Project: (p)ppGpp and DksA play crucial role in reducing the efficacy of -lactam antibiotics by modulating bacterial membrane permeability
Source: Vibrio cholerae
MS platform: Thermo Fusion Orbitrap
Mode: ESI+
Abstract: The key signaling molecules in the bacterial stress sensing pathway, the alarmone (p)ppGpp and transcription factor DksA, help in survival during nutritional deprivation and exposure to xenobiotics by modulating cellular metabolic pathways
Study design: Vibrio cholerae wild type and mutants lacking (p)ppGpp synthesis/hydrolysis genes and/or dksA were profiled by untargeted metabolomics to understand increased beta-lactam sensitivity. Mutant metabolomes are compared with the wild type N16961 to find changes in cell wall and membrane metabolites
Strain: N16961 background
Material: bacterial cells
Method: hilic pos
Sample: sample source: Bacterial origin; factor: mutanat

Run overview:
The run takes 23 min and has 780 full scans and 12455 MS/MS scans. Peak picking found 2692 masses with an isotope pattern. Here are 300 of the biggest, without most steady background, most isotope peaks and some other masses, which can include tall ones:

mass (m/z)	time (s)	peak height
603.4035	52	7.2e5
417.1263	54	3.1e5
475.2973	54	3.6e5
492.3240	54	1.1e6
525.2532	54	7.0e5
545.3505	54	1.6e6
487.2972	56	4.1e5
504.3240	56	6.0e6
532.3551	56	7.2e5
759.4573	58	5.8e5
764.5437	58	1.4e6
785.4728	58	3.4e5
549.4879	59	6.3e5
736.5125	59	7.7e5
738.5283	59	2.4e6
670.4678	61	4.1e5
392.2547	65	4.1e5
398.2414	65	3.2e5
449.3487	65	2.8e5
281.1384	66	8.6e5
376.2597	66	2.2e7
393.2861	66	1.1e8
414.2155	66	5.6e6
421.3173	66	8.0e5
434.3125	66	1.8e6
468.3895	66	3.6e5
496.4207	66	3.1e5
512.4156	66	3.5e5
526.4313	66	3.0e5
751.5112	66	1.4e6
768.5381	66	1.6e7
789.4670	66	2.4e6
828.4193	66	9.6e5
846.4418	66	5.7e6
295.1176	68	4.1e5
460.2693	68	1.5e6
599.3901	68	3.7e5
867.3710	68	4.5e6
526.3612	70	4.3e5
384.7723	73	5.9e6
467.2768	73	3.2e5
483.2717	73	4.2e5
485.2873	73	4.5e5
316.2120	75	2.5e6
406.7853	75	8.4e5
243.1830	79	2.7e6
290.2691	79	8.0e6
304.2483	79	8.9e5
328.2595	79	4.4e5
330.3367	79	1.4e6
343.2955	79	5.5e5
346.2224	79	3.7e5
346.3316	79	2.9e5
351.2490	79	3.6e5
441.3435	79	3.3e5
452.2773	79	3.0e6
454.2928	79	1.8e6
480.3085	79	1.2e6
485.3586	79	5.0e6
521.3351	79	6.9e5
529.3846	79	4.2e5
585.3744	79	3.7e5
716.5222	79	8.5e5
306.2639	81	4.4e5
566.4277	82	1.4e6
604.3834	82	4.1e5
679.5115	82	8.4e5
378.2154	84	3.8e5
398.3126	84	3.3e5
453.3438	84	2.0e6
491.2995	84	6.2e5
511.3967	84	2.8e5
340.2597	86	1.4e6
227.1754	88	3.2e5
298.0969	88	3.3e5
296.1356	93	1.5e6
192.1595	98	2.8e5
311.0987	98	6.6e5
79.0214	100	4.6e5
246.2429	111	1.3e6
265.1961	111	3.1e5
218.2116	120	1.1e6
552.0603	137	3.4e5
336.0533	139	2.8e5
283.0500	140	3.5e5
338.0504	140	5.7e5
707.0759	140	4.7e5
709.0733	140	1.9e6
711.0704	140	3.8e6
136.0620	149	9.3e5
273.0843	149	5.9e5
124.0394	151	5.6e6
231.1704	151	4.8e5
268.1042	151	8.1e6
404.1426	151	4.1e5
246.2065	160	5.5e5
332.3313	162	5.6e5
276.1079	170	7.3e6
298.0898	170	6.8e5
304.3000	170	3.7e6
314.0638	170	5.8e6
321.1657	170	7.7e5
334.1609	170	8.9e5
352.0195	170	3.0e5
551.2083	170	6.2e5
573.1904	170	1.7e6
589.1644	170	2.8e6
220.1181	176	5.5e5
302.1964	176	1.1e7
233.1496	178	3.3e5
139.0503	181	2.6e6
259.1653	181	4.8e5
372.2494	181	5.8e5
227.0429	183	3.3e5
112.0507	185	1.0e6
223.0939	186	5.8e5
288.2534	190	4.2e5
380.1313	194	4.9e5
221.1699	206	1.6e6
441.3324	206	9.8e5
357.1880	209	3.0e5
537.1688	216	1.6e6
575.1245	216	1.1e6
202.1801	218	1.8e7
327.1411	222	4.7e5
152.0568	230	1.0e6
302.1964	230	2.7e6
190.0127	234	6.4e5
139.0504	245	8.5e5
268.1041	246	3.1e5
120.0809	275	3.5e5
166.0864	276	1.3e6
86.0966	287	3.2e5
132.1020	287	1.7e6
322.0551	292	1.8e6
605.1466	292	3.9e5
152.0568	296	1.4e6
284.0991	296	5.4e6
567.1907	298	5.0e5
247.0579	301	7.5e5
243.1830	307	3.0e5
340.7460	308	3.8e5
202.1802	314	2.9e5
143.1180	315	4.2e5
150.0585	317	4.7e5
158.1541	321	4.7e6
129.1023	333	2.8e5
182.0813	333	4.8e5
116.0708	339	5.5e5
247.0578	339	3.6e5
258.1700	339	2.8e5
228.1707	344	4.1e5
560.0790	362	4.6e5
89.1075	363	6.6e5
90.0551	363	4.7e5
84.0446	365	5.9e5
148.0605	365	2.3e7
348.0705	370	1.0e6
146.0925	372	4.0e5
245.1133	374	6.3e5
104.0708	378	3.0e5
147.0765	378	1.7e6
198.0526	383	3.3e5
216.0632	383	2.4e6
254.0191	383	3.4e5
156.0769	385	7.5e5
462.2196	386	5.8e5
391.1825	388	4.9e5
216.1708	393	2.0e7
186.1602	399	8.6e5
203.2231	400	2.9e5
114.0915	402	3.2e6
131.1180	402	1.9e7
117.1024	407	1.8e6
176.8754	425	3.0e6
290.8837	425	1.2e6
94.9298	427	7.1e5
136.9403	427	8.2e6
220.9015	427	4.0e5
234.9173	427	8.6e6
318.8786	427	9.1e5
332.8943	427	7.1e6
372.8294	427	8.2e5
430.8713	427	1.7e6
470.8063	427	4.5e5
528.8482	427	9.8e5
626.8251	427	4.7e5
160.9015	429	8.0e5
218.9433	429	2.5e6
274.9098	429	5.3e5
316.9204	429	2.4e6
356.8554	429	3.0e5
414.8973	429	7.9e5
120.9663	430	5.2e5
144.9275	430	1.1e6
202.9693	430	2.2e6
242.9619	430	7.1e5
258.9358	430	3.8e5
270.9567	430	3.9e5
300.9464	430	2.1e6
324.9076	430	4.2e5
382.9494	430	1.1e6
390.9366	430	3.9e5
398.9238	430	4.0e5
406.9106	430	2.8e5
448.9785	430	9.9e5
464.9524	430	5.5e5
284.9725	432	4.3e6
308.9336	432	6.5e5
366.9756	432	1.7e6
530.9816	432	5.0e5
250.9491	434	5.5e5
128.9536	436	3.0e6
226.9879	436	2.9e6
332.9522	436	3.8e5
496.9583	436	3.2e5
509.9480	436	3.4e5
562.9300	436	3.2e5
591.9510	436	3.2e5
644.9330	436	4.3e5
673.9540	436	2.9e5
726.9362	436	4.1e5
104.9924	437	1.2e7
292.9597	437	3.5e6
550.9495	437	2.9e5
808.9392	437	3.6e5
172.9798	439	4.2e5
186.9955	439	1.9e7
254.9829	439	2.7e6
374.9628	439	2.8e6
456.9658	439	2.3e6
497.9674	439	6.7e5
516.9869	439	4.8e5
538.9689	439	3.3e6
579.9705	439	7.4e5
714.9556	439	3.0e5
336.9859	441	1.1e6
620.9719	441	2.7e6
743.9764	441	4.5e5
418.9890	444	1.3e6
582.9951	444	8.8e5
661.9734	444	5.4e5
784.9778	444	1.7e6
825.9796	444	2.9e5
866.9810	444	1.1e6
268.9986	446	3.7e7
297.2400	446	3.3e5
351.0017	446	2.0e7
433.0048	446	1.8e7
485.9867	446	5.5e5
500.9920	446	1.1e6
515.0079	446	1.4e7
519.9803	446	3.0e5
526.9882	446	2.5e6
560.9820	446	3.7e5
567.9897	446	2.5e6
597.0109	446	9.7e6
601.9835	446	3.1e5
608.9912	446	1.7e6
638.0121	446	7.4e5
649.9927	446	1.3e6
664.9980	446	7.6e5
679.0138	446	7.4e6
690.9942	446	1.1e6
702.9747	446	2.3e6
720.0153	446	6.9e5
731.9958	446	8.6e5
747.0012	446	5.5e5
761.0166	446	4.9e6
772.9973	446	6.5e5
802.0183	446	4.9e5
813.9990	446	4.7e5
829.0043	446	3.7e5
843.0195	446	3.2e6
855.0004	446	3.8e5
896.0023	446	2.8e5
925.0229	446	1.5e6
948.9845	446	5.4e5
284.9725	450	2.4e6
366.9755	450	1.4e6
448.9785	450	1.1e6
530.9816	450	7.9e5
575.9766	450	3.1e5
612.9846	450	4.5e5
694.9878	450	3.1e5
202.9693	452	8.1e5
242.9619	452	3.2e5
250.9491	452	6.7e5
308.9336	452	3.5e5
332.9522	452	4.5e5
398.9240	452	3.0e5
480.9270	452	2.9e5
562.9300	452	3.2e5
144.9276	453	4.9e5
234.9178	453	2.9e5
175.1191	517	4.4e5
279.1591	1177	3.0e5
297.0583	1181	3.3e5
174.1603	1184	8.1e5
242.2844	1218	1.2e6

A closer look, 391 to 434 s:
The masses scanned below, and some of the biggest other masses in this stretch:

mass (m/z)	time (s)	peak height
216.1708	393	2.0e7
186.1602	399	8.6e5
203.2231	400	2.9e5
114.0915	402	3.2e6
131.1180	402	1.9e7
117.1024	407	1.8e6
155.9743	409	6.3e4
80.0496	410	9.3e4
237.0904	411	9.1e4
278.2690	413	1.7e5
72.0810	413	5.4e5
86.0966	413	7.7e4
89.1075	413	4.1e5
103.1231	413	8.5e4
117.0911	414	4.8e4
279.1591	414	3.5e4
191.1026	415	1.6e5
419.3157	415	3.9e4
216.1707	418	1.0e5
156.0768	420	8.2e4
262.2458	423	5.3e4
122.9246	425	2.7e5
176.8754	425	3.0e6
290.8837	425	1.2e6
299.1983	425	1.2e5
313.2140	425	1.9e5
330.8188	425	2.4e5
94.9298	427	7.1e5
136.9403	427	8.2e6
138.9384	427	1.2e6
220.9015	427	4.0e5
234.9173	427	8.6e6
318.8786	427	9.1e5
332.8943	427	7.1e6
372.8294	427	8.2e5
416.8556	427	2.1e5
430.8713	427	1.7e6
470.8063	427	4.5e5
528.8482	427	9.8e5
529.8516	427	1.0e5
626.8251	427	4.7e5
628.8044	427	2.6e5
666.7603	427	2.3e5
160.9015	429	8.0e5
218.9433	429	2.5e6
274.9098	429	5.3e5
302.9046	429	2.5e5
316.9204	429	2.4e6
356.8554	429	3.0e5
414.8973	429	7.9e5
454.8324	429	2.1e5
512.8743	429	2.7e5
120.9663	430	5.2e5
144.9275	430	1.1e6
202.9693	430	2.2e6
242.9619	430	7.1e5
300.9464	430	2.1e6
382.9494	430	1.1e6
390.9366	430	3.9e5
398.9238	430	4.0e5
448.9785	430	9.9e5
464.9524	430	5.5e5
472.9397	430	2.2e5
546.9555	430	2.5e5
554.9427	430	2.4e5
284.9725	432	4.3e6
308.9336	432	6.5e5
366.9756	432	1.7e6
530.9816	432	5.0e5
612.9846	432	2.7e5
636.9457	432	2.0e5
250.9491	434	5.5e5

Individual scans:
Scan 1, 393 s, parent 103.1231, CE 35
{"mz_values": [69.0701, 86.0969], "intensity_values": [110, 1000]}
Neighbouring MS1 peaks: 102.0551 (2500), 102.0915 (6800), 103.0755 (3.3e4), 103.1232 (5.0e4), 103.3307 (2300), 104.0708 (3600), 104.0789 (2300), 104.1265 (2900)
Ion C5H15N2+, likely [M+H]+ of C5H14N2; structure open. Class: Organonitrogen compounds.
Peak assignments:
86.0969 = C5H12N+ (NH3 lost)
Chance of each structure for C5H14N2 [M+H]+:
0.37 Cadaverine, NCCCCCN
0.09 Dimethylaminopropylamine, CN(C)CCCN
0.06 N'-methyl-N'-propan-2-ylmethanediamine, CC(C)N(C)CN
0.48 not listed

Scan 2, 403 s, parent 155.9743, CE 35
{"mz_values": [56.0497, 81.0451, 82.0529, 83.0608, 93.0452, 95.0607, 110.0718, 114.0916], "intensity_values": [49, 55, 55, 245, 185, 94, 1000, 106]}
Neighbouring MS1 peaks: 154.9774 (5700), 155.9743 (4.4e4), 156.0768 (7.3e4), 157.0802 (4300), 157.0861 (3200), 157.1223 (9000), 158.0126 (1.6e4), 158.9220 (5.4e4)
No confident match or formula. The spectrum may be mixed.

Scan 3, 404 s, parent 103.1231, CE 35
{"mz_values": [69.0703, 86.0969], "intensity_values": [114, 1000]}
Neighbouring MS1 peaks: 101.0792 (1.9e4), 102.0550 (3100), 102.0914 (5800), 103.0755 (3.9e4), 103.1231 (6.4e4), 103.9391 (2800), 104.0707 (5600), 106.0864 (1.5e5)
Ion C5H15N2+, likely [M+H]+ of C5H14N2; structure open. Class: Organonitrogen compounds.
Peak assignments:
86.0969 = C5H12N+ (NH3 lost)
Chance of each structure for C5H14N2 [M+H]+:
0.08 Cadaverine, NCCCCCN
0.06 Dimethylaminopropylamine, CN(C)CCCN
0.04 N'-methyl-N'-propan-2-ylmethanediamine, CC(C)N(C)CN
0.04 N-Isopropylethylenediamine, CC(C)NCCN
0.03 2-methylbutane-1,1-diamine, CCC(C)C(N)N
0.75 not listed

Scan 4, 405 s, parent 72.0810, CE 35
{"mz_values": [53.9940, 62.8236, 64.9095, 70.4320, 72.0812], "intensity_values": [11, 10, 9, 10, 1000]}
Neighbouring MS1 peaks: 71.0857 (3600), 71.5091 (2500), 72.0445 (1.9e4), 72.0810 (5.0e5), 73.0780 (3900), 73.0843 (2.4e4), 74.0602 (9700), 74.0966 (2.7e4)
Ion formula probably C4H10N+. Another ion of the same compound would help confirm this.

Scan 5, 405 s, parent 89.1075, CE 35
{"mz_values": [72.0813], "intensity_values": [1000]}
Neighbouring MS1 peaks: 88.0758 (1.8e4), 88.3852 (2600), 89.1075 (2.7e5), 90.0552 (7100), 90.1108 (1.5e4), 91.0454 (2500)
Likely Putrescine, NCCCCN or a close isomer (C4H12N2, [M+H]+). Class: Organonitrogen compounds.
Peak assignments:
72.0813 = C4H10N+ (NH3 lost)
Chance of each structure for C4H12N2 [M+H]+:
0.48 Putrescine, NCCCCN
0.52 not listed

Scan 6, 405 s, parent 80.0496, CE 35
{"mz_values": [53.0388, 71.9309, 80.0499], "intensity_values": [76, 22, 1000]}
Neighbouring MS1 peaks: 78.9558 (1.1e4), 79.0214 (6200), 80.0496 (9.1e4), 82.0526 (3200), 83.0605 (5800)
Composition C5H6N+; not identified further. A better scan would help confirm this.
Peak assignments:
53.0388 = C4H5+ (HCN lost)
80.0499 = C5H6N+ (precursor)

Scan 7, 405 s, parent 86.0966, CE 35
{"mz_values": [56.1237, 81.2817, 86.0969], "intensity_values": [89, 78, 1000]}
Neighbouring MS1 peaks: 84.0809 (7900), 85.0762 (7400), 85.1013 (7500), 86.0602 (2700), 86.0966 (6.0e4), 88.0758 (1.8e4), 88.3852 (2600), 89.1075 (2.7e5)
This mass peaks at the same time as that of scan 1, and together they fit one molecule, C5H14N2, as [M+H]+ there and [M+H-NH3]+ here. So this ion is probably C5H12N+.

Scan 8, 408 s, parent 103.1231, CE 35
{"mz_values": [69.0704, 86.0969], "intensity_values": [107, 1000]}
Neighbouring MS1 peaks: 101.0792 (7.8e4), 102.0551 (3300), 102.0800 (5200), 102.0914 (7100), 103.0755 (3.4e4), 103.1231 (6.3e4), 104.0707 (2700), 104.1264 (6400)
[M+H]+ of C5H14N2; a weak lead is Cadaverine, NCCCCCN or something close to it. Class: Organonitrogen compounds.
Peak assignments:
86.0969 = C5H12N+ (NH3 lost)
Chance of each structure for C5H14N2 [M+H]+:
0.45 Cadaverine, NCCCCCN
0.55 not listed

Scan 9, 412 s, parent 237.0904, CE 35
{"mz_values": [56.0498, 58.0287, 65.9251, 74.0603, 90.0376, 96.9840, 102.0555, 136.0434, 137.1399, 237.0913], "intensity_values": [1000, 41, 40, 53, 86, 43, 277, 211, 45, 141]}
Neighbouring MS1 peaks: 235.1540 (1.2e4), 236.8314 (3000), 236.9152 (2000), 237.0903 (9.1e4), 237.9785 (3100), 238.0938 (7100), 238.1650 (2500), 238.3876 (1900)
Ion C8H17N2O4S+, likely [M+H]+ of C8H16N2O4S; structure open. Class: Carboxylic acids and derivatives.
Peak assignments:
56.0498 = C3H6N+
58.0287 = C2H4NO+
74.0603 = C3H8NO+
90.0376 = C3H8NS+
102.0555 = C4H8NO2+
136.0434 = C4H10NO2S+
237.0913 = C8H17N2O4S+ (precursor)
Chance of each structure for C8H16N2O4S [M+H]+:
0.46 homolanthionine, NC(CCSCCC(N)C(=O)O)C(=O)O
0.54 not listed

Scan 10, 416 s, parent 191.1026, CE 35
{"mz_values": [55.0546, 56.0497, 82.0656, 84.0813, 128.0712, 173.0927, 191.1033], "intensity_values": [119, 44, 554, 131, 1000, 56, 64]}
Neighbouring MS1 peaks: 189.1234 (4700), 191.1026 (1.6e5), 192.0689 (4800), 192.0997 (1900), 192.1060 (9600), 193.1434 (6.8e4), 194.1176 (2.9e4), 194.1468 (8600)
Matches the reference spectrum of 2,6-diaminopimelic acid. Formula C7H14N2O4, ion [M+H]+, structure NC(CCCC(N)C(=O)O)C(=O)O. (Organic acids and derivatives > Carboxylic acids and derivatives).
Peak assignments:
55.0546 = C4H7+
56.0497 = C3H6N+
82.0656 = C5H8N+
84.0813 = C5H10N+
128.0712 = C6H10NO2+ (CH5NO2 lost)
173.0927 = C7H13N2O3+ (H2O lost)
191.1033 = C7H15N2O4+ (precursor)

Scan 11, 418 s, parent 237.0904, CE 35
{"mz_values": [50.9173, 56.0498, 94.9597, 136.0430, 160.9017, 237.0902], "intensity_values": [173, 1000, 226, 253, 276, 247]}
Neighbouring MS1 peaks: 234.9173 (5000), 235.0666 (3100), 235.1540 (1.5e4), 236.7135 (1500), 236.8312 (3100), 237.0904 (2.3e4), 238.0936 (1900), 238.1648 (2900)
Ion C8H17N2O4S+, likely [M+H]+ of C8H16N2O4S; structure open. Class: Carboxylic acids and derivatives. A better scan would help confirm this.
Peak assignments:
56.0498 = C3H6N+
136.0430 = C4H10NO2S+
237.0902 = C8H17N2O4S+ (precursor)
Chance of each structure for C8H16N2O4S [M+H]+:
0.42 homolanthionine, NC(CCSCCC(N)C(=O)O)C(=O)O
0.58 not listed

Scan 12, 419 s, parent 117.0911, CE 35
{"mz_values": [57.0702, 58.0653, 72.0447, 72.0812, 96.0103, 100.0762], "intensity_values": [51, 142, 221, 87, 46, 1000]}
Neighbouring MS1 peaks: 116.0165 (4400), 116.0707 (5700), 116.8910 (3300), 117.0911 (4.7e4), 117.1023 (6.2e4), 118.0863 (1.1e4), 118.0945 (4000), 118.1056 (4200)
Ion C6H13O2+, likely [M+H]+ of C6H12O2; structure open. Some main peaks are unassigned, so the spectrum may be mixed. The spectrum may be mixed.

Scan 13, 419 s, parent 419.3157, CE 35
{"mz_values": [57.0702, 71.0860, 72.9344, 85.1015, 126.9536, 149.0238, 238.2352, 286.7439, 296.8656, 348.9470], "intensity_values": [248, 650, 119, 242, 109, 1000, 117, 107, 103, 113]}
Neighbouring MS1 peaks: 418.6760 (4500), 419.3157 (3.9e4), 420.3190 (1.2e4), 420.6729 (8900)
Candidate ion formulas, none certain: C26H43O4+ 0.75. Assuming C26H43O4+: assigned product ions: 149.0238 C8H5O3+, 85.1015 C6H13+, 71.0860 C5H11+, 57.0702 C4H9+.

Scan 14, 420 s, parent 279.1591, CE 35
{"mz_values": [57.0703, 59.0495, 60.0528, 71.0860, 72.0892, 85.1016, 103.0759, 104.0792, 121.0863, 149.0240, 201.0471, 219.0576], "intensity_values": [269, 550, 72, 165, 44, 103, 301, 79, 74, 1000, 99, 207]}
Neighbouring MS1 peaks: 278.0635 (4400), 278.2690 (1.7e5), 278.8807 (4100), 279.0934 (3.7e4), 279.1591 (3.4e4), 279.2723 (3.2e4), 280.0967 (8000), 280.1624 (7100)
Ion C16H23O4+, likely [M+H]+ of C16H22O4; structure open. Class: Benzene and substituted derivatives. The spectrum may be mixed.
Peak assignments:
57.0703 = C4H9+
59.0495 = C3H7O+
71.0860 = C5H11+
85.1016 = C6H13+
103.0759 = C5H11O2+
121.0863 = C5H13O3+
149.0240 = C8H5O3+
Chance of each structure for C16H22O4 [M+H]+:
0.16 Octyl hydrogen phthalate, CCCCCCCCOC(=O)c1ccccc1C(=O)O
0.08 Diisobutyl phthalate, CC(C)COC(=O)c1ccccc1C(=O)OCC(C)C
0.07 Dibutyl phthalate, CCCCOC(=O)c1ccccc1C(=O)OCCCC
0.69 not listed

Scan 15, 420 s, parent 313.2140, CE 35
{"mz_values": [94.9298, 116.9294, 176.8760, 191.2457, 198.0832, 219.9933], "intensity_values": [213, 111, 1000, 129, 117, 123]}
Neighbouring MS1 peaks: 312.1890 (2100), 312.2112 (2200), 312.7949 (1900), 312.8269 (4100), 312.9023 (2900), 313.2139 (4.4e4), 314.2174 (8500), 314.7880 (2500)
Composition C16H34KO3+; not identified further. Another ion of the same compound would help confirm this. Some main peaks are unassigned, so the spectrum may be mixed.

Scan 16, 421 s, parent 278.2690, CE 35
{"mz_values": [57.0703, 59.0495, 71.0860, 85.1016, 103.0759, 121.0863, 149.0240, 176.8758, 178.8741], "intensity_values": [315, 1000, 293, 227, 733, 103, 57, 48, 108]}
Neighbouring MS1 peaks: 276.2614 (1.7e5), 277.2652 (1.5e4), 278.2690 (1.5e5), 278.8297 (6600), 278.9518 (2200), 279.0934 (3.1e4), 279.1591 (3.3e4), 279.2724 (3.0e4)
[M+NH4]+ of C15H32O3; a weak lead is 1-[2-(2-methoxyethoxy)ethoxy]decane, CCCCCCCCCCOCCOCCOC or something close to it. Class: Organooxygen compounds.
Peak assignments:
57.0703 = C4H9+
59.0495 = C3H7O+
71.0860 = C5H11+
85.1016 = C6H13+
103.0759 = C5H11O2+
121.0863 = C5H13O3+

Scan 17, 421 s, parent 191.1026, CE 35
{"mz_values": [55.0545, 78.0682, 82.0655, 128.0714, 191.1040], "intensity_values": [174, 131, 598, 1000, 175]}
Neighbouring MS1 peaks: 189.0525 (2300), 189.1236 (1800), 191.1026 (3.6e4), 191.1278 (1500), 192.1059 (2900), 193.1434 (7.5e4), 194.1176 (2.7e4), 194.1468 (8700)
Tentatively 2,6-diaminopimelic acid, NC(CCCC(N)C(=O)O)C(=O)O (C7H14N2O4, [M+H]+). Class: Carboxylic acids and derivatives.
Peak assignments:
55.0545 = C4H7+
82.0655 = C5H8N+
128.0714 = C6H10NO2+ (CH5NO2 lost)
191.1040 = C7H15N2O4+ (precursor)
Chance of each structure for C7H14N2O4 [M+H]+:
0.58 2,6-diaminopimelic acid, NC(CCCC(N)C(=O)O)C(=O)O
0.42 not listed

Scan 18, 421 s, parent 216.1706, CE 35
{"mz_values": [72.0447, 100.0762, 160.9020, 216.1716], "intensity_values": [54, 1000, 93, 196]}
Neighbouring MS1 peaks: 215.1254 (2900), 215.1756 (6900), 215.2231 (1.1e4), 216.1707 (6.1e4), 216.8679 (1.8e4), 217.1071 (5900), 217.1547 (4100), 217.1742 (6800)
Ion formula probably C10H22N3O2+. Class: Carboxylic acids and derivatives.
Peak assignments:
72.0447 = C3H6NO+
100.0762 = C5H10NO+
216.1716 = C10H22N3O2+ (precursor)

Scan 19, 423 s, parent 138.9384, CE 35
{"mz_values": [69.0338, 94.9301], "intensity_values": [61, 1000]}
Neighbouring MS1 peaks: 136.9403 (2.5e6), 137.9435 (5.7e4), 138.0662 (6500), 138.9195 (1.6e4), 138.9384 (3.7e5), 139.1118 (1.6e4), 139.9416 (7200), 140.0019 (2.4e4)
Reads as inorganic or metal-containing ion.

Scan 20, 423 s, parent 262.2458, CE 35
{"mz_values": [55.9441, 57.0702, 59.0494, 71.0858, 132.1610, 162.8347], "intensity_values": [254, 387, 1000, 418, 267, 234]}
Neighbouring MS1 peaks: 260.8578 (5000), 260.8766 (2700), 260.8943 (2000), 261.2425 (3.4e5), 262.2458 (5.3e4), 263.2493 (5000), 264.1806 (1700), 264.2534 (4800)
[M+H]+ of C15H32O3; a weak lead is 1-[2-(2-methoxyethoxy)ethoxy]decane, CCCCCCCCCCOCCOCCOC or something close to it. Class: Organooxygen compounds. What was isolated is the M+1 isotope of that ion.

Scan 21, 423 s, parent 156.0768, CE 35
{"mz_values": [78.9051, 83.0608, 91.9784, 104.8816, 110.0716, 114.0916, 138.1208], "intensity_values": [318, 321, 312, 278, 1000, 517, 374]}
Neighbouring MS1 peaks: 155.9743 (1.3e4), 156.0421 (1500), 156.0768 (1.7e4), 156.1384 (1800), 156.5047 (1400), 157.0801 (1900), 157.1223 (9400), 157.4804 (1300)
Tentatively histidine, NC(Cc1c[nH]cn1)C(=O)O (C6H9N3O2, [M+H]+). Some main peaks are unassigned, so the spectrum may be mixed. The spectrum may be mixed.

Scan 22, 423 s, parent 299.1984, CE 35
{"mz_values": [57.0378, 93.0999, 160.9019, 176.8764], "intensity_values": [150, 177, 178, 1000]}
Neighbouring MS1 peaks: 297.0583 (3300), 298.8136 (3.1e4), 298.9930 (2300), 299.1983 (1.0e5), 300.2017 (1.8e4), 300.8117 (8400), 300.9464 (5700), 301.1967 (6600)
Composition C15H32KO3+; not identified further. Another ion of the same compound would help confirm this. Some main peaks are unassigned, so the spectrum may be mixed.

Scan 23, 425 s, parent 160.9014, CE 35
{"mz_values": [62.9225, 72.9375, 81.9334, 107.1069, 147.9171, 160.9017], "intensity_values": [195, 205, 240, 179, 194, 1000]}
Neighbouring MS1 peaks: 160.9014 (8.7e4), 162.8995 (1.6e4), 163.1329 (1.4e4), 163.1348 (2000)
Reads as inorganic or metal-containing ion.

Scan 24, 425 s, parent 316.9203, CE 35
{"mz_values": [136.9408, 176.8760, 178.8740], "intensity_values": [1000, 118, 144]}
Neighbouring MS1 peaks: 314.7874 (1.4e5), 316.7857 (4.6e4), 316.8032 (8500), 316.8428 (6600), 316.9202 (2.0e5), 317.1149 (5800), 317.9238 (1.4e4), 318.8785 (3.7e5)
Reads as inorganic or metal-containing ion.

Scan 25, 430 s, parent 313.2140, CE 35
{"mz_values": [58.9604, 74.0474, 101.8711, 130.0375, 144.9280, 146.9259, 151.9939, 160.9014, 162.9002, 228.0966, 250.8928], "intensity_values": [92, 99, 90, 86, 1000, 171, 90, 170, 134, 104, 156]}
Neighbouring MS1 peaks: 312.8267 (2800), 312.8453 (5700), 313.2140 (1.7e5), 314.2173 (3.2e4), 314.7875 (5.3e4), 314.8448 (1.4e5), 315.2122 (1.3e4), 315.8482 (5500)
Composition C16H34KO3+; not identified further. Another ion of the same compound would help confirm this. Some main peaks are unassigned, so the spectrum may be mixed.

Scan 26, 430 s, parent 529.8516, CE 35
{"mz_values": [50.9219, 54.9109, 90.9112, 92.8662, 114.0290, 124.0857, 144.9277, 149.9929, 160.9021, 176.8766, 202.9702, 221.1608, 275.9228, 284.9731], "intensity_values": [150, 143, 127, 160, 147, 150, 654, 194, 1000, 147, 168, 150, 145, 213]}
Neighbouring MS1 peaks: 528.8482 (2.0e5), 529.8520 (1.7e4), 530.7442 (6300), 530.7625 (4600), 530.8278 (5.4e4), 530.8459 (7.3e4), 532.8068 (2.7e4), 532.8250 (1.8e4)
Reads as inorganic or metal-containing ion.

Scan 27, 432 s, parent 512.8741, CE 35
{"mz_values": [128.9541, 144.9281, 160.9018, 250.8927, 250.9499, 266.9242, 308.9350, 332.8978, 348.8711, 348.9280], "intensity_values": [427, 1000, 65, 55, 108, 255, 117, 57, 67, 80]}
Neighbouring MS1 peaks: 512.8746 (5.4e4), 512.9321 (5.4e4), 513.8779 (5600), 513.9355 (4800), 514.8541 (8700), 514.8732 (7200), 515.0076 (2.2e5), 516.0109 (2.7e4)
Reads as inorganic or metal-containing ion. The spectrum may be mixed.

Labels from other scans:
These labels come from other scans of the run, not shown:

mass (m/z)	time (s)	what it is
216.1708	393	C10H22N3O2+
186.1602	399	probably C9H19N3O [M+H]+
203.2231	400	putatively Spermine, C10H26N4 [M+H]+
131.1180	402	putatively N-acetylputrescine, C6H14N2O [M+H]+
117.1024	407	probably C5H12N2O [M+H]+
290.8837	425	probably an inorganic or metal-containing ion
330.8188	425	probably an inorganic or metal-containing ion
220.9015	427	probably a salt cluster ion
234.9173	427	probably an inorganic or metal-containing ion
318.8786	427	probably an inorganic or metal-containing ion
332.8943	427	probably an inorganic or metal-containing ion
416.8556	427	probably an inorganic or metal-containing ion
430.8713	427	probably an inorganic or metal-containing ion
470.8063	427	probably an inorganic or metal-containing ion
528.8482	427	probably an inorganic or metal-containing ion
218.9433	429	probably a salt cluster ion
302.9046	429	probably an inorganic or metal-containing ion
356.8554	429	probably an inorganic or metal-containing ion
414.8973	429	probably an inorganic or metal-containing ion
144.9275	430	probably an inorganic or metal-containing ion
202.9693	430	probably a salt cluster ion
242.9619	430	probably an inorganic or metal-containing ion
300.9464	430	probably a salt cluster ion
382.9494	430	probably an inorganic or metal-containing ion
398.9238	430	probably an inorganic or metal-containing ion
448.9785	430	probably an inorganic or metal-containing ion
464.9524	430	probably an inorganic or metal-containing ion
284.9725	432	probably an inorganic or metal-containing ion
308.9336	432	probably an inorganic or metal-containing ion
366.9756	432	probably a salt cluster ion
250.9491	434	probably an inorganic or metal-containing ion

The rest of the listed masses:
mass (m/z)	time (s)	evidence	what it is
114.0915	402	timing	probably [M+H-NH3]+ of the molecule that gives 131.1180 (putatively N-acetylputrescine)
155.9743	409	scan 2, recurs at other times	no label (perhaps background, or a peak's tail)
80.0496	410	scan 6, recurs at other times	probably C5H6N+ (perhaps background, or a peak's tail)
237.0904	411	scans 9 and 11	probably C8H16N2O4S [M+H]+
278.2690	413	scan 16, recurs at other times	tentatively 1-[2-(2-methoxyethoxy)ethoxy]decane or an isomer, C15H32O3 [M+NH4]+, usually a lab contaminant (perhaps background, or a peak's tail)
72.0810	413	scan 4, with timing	probably [M+H-NH3]+ of the molecule that gives 89.1075 (likely Putrescine or an isomer)
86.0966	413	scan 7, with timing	probably [M+H-NH3]+ of the molecule that gives 103.1231 (tentatively Cadaverine or an isomer)
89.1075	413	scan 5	likely Putrescine or an isomer, C4H12N2 [M+H]+
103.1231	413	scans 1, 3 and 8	tentatively Cadaverine or an isomer, C5H14N2 [M+H]+
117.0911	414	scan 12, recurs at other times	probably C6H12O2 [M+H]+ (the spectrum may be mixed) (perhaps background, or a peak's tail)
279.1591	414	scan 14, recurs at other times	probably C16H22O4 [M+H]+ (the spectrum may be mixed) (perhaps background, or a peak's tail)
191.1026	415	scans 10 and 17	putatively 2,6-diaminopimelic acid, C7H14N2O4 [M+H]+
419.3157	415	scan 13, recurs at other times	no label (perhaps background, or a peak's tail)
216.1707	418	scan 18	tentatively C10H22N3O2+
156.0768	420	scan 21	tentatively histidine, C6H9N3O2 [M+H]+ (the spectrum may be mixed)
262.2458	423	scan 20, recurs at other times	perhaps an isotope peak of C15H33O3+ (perhaps background, or a peak's tail)
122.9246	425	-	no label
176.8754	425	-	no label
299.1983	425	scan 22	probably C15H32KO3+ (the spectrum may be mixed)
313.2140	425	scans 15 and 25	probably C16H34KO3+ (the spectrum may be mixed)
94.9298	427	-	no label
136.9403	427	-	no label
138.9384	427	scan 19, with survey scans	probably an isotope peak of 136.9403
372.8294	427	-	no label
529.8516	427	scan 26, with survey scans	probably an isotope peak of 528.8482
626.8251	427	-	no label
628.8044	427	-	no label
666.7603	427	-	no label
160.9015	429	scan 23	probably an inorganic or metal-containing ion
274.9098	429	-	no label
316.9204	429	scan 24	probably an inorganic or metal-containing ion
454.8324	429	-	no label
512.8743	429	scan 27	probably an inorganic or metal-containing ion
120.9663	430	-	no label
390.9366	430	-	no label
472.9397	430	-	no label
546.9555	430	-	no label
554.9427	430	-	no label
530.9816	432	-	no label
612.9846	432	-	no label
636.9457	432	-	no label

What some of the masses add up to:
- At 402 s, 2 masses probably come from one molecule, putatively N-acetylputrescine (C6H14N2O): 131.1180 [M+H]+ and 114.0915 [M+H-NH3]+.
- At 413 s, 2 masses probably come from one molecule, likely Putrescine or an isomer (C4H12N2): 89.1075 [M+H]+ and 72.0810 [M+H-NH3]+.
- At 413 s, 2 masses probably come from one molecule, tentatively Cadaverine or an isomer (C5H14N2): 103.1231 [M+H]+ and 86.0966 [M+H-NH3]+.